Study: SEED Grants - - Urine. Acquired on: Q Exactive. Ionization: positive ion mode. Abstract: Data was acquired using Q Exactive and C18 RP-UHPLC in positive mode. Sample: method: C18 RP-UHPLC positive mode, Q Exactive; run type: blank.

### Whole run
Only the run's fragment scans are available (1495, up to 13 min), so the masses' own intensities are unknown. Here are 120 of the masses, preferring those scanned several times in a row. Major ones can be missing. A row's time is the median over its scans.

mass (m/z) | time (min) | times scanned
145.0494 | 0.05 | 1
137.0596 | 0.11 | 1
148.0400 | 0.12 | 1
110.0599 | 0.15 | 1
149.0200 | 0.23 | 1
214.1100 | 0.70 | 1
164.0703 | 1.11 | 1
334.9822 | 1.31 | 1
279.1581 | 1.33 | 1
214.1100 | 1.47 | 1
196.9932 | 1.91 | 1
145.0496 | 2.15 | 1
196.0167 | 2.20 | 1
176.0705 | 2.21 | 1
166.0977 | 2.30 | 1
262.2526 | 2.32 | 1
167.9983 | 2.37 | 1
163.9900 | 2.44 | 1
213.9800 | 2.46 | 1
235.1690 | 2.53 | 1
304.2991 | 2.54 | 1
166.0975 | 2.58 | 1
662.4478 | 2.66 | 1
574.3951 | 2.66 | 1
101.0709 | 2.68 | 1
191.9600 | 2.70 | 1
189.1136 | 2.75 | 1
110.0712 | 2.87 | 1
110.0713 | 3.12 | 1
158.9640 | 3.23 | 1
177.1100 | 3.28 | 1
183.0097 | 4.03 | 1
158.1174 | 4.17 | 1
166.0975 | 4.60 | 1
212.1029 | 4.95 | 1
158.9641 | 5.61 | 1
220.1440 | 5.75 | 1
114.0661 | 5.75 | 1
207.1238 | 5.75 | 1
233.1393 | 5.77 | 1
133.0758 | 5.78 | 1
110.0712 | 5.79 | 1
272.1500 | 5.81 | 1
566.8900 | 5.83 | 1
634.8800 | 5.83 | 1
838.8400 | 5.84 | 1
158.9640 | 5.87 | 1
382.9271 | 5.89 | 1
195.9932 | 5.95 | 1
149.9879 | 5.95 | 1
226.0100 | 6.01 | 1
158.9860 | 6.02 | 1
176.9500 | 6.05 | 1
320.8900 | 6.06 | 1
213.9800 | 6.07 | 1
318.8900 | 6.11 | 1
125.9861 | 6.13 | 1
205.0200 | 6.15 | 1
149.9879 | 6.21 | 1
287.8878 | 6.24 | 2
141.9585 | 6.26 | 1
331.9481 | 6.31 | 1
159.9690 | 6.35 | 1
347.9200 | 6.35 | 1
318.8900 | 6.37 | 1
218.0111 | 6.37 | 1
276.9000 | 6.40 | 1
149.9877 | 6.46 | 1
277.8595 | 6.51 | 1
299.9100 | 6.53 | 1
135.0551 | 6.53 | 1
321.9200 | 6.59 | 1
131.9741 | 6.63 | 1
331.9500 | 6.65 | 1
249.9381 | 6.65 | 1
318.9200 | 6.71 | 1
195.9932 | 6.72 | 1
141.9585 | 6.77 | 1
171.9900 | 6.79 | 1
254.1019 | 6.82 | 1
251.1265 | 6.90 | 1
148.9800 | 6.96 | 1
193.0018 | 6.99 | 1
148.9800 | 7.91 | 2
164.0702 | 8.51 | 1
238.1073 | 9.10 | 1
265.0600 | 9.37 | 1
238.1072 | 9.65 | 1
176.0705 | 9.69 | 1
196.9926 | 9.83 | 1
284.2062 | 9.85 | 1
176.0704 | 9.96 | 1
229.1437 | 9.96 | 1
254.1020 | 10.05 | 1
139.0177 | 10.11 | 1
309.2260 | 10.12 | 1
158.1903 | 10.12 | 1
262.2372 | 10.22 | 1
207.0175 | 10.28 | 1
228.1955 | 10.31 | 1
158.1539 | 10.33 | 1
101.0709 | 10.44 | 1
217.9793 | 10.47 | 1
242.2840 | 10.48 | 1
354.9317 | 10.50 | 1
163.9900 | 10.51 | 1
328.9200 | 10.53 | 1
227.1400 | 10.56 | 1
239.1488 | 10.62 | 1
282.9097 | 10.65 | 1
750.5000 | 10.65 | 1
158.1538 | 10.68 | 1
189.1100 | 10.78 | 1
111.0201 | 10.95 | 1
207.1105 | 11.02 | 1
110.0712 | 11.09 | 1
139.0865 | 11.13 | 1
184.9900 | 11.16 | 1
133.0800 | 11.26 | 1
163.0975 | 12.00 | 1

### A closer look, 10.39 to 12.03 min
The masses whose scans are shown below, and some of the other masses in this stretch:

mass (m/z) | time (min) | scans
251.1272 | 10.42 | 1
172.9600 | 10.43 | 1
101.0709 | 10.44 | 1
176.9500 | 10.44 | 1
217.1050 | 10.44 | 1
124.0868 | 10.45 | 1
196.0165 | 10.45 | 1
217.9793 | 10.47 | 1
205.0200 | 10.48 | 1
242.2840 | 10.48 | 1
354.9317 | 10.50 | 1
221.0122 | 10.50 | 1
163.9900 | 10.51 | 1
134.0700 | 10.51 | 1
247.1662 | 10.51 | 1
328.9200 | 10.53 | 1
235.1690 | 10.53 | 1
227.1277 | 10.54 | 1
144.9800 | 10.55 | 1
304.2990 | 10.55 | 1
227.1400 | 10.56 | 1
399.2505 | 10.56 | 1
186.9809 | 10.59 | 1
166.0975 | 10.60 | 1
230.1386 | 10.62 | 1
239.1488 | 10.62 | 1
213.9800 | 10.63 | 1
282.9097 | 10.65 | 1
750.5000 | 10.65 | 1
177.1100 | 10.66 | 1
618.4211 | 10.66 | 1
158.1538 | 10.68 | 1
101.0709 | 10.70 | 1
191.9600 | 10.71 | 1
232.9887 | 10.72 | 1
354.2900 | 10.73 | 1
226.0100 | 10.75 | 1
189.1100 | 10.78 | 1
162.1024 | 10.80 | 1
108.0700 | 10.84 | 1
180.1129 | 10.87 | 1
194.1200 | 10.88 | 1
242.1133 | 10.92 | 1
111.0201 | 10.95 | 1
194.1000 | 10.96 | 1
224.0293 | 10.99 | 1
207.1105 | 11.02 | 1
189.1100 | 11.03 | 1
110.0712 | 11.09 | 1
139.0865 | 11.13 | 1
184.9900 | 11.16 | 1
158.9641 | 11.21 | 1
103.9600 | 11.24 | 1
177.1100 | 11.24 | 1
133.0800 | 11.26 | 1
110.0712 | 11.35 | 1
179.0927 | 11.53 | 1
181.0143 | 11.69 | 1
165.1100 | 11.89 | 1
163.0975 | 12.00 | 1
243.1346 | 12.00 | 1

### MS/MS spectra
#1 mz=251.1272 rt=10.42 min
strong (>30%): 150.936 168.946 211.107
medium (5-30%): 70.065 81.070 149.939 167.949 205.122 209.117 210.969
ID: Best ion formula, uncertain: C14H19O4+. This spectrum alone may not be enough to confirm it. Much of the strong signal is not assigned to this ion.

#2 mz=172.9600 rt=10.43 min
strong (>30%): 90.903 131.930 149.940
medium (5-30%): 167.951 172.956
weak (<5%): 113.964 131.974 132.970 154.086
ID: Likely inorganic or metal-containing ion. Confidence 0.80.

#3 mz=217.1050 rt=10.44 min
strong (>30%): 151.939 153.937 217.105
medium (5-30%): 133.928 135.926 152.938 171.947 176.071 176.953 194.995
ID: Likely inorganic or metal-containing ion. Confidence 0.80.

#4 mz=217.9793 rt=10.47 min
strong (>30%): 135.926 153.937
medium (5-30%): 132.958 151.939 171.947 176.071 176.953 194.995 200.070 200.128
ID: Likely inorganic or metal-containing ion. Confidence 0.80.

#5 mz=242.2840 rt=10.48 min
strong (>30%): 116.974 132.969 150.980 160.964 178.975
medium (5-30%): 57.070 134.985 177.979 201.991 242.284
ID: Ion formula C16H36N+; adduct and structure open. Much of the strong signal is not assigned to this ion.

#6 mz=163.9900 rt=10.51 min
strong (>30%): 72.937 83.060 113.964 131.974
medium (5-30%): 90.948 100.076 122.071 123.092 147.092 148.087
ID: Likely inorganic or metal-containing ion. Confidence 0.80.

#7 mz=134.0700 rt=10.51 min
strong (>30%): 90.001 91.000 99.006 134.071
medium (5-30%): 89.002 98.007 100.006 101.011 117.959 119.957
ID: Not annotated.

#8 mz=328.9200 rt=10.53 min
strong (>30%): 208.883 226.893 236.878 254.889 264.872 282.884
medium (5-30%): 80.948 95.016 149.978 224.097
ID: Likely inorganic or metal-containing ion. Confidence 0.80.

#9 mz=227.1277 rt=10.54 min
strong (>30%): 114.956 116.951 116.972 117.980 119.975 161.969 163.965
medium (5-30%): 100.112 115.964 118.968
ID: Unassigned.

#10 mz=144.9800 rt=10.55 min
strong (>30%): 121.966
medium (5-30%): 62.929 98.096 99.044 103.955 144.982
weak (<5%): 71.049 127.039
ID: No annotation.

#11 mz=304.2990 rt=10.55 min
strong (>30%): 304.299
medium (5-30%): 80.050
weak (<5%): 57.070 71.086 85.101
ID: [M]+ of C21H38N; a weak lead is Cetylpyridinium, CCCCCCCCCCCCCCCC[n+]1ccccc1 or something close to it. Confidence 0.55.
Annotated peaks:
57.070: C4H9+
71.086: C5H11+
80.050: C5H6N+
304.299: C21H38N+ (precursor)

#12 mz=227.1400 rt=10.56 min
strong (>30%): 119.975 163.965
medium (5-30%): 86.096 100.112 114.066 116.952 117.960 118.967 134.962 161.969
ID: Best ion formula, uncertain: C11H19N2O3+. This spectrum alone may not be enough to confirm it. Much of the strong signal is not assigned to this ion.

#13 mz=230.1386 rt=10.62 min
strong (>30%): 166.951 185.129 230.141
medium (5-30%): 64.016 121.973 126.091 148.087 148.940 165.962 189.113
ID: Best ion formula, uncertain: C12H16N5+. This spectrum alone may not be enough to confirm it. Much of the strong signal is not assigned to this ion.

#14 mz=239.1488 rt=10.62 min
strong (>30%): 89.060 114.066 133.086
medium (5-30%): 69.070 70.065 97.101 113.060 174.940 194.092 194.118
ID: Tentatively pentaethylene glycol, OCCOCCOCCOCCOCCO (C10H22O6, [M+H]+). Confidence 0.57.
Structure candidates for C10H22O6 [M+H]+, most likely first:
pentaethylene glycol, OCCOCCOCCOCCOCCO, p=0.57
other, p=0.43
Annotated peaks:
69.070: C5H9+
89.060: C4H9O2+
97.101: C7H13+
113.060: C6H9O2+
133.086: C6H13O3+

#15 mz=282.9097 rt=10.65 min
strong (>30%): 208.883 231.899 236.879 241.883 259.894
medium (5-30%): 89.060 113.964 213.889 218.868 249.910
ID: Likely inorganic or metal-containing ion. Confidence 0.80.

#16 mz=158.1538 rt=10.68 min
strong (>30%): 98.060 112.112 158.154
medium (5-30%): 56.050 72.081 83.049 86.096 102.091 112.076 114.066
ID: Ion C9H20NO+, likely [M+H]+ of C9H19NO; structure open. Confidence 0.90.
Annotated peaks:
56.050: C3H6N+
72.081: C4H10N+ (C5H10O lost)
83.049: C5H7O+
86.096: C5H12N+ (C4H8O lost)
102.091: C5H12NO+ (C4H8 lost)
112.112: C7H14N+ (C2H6O lost)
158.154: C9H20NO+ (precursor)

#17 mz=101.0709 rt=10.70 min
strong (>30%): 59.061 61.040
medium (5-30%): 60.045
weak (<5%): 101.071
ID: Best ion formula, uncertain: C4H9N2O+. Confidence 0.80.
Annotated peaks:
59.061: C2H7N2+ (C2H2O lost)
60.045: C2H6NO+ (C2H3N lost)
101.071: C4H9N2O+ (precursor)

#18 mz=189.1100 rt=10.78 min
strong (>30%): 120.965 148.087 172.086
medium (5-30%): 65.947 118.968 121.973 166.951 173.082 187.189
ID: No confident match or formula.

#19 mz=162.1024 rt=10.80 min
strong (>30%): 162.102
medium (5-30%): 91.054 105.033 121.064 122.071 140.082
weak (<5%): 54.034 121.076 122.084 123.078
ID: Best ion formula, uncertain: C9H12N3+. Confidence 0.90.
Annotated peaks:
54.034: C3H4N+
91.054: C7H7+ (C2H5N3 lost)
121.064: C6H7N3+•
121.076: C7H9N2+ (C2H3N lost)
122.071: C6H8N3+ (C3H4 lost)
122.084: C7H10N2+•
123.078: C6H9N3+•
162.102: C9H12N3+ (precursor)

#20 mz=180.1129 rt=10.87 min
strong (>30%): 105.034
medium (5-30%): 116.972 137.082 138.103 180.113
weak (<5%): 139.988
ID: Ion C9H14N3O+, likely [M+H]+ of C9H13N3O; structure open. Confidence 0.83.
Annotated peaks:
105.034: C7H5O+ (C2H9N3 lost)
138.103: C7H12N3+ (C2H2O lost)
180.113: C9H14N3O+ (precursor)

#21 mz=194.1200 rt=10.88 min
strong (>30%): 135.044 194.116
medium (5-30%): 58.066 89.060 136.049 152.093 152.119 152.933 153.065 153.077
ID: Ion C11H16NO2+, likely [M+H]+ of C11H15NO2; structure open. Confidence 0.82.
Annotated peaks:
58.066: C3H8N+
135.044: C8H7O2+ (C3H9N lost)
194.116: C11H16NO2+ (precursor)

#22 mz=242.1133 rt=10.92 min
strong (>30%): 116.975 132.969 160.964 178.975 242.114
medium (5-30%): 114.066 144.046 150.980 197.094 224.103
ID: Likely inorganic or metal-containing ion. Confidence 0.80.

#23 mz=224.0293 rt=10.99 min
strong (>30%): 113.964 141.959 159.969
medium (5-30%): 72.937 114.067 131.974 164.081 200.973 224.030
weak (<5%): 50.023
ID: Likely inorganic or metal-containing ion. Confidence 0.80.

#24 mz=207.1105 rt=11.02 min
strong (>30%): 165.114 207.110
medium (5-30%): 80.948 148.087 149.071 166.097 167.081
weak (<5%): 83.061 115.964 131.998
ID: Best ion formula, uncertain: C9H16N2NaO2+. This ion alone may not settle the call.

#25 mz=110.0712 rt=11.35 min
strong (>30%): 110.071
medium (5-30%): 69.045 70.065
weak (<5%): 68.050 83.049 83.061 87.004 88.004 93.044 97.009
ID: Ion formula C5H8N3+; adduct and structure open. Confidence 1.00.
Annotated peaks:
68.050: C4H6N+ (CH2N2 lost)
69.045: C3H5N2+ (C2H3N lost)
70.065: C4H8N+ (CN2 lost)
83.061: C4H7N2+ (HCN lost)
93.044: C5H5N2+ (NH3 lost)
110.071: C5H8N3+ (precursor)

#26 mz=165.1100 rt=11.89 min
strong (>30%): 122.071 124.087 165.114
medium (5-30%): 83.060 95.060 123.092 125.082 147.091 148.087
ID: By mass alone: 83.060 C4H7N2+.

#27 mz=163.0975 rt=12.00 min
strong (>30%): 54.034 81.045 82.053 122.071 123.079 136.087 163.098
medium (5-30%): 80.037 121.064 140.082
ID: Ion formula C8H11N4+; adduct and structure open. Confidence 1.00.
Annotated peaks:
54.034: C3H4N+
80.037: C4H4N2+•
81.045: C4H5N2+ (C4H6N2 lost)
121.064: C6H7N3+•
122.071: C6H8N3+ (C2H3N lost)
123.079: C6H9N3+•
136.087: C7H10N3+ (HCN lost)
163.098: C8H11N4+ (precursor)

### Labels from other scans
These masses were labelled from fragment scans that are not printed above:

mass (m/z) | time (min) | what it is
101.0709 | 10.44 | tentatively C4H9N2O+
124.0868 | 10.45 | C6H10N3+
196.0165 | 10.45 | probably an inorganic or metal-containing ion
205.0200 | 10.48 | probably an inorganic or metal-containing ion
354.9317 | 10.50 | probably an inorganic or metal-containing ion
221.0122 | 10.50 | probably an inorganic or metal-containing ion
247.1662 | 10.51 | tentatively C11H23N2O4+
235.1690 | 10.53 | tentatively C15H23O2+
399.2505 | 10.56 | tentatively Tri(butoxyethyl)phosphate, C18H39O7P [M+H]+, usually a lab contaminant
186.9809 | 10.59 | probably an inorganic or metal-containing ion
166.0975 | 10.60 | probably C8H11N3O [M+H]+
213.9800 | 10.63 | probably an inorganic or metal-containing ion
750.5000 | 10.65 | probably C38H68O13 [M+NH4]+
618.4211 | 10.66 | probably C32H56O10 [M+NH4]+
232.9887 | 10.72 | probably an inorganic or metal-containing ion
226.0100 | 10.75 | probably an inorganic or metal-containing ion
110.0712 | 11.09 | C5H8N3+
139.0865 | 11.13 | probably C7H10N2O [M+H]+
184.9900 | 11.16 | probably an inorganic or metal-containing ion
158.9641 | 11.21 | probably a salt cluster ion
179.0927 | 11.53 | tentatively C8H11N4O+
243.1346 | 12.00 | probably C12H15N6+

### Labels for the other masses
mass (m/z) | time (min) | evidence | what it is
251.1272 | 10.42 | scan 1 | tentatively C14H19O4+ (the spectrum may be mixed)
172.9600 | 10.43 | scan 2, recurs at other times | probably an inorganic or metal-containing ion (perhaps background, or a peak's tail)
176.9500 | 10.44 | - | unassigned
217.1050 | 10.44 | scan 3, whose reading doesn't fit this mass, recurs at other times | unassigned (perhaps background, or a peak's tail)
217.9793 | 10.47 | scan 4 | probably an inorganic or metal-containing ion
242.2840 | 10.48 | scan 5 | probably C16H36N+ (the spectrum may be mixed)
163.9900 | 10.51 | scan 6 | probably an inorganic or metal-containing ion
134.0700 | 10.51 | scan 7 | unassigned
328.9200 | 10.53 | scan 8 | probably an inorganic or metal-containing ion
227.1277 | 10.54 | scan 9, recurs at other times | unassigned (perhaps background, or a peak's tail)
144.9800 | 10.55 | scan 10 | unassigned
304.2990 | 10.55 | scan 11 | tentatively Cetylpyridinium or an isomer, C21H38N [M]+, usually a lab contaminant
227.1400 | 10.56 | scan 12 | tentatively C11H19N2O3+ (the spectrum may be mixed)
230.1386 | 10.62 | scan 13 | tentatively C12H16N5+ (the spectrum may be mixed)
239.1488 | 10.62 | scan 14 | tentatively pentaethylene glycol, C10H22O6 [M+H]+, usually a lab contaminant
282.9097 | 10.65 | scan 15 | probably an inorganic or metal-containing ion
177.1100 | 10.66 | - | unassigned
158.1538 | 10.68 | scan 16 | probably C9H19NO [M+H]+
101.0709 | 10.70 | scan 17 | tentatively C4H9N2O+
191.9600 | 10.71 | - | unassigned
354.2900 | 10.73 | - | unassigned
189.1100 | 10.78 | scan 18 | unassigned
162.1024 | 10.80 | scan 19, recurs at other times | tentatively C9H12N3+ (perhaps background, or a peak's tail)
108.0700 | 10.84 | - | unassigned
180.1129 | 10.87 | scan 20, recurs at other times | probably C9H13N3O [M+H]+ (perhaps background, or a peak's tail)
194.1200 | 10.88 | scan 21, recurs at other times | probably C11H15NO2 [M+H]+ (perhaps background, or a peak's tail)
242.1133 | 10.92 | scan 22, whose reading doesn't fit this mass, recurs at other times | unassigned (perhaps background, or a peak's tail)
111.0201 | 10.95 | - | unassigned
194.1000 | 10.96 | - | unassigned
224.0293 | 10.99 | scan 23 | probably an inorganic or metal-containing ion
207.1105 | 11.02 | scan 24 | tentatively C9H16N2NaO2+
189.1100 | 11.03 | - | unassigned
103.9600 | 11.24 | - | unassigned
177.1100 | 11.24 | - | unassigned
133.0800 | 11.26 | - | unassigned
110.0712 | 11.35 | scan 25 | C5H8N3+
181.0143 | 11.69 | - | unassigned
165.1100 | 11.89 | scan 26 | unassigned
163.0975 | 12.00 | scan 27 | C8H11N4+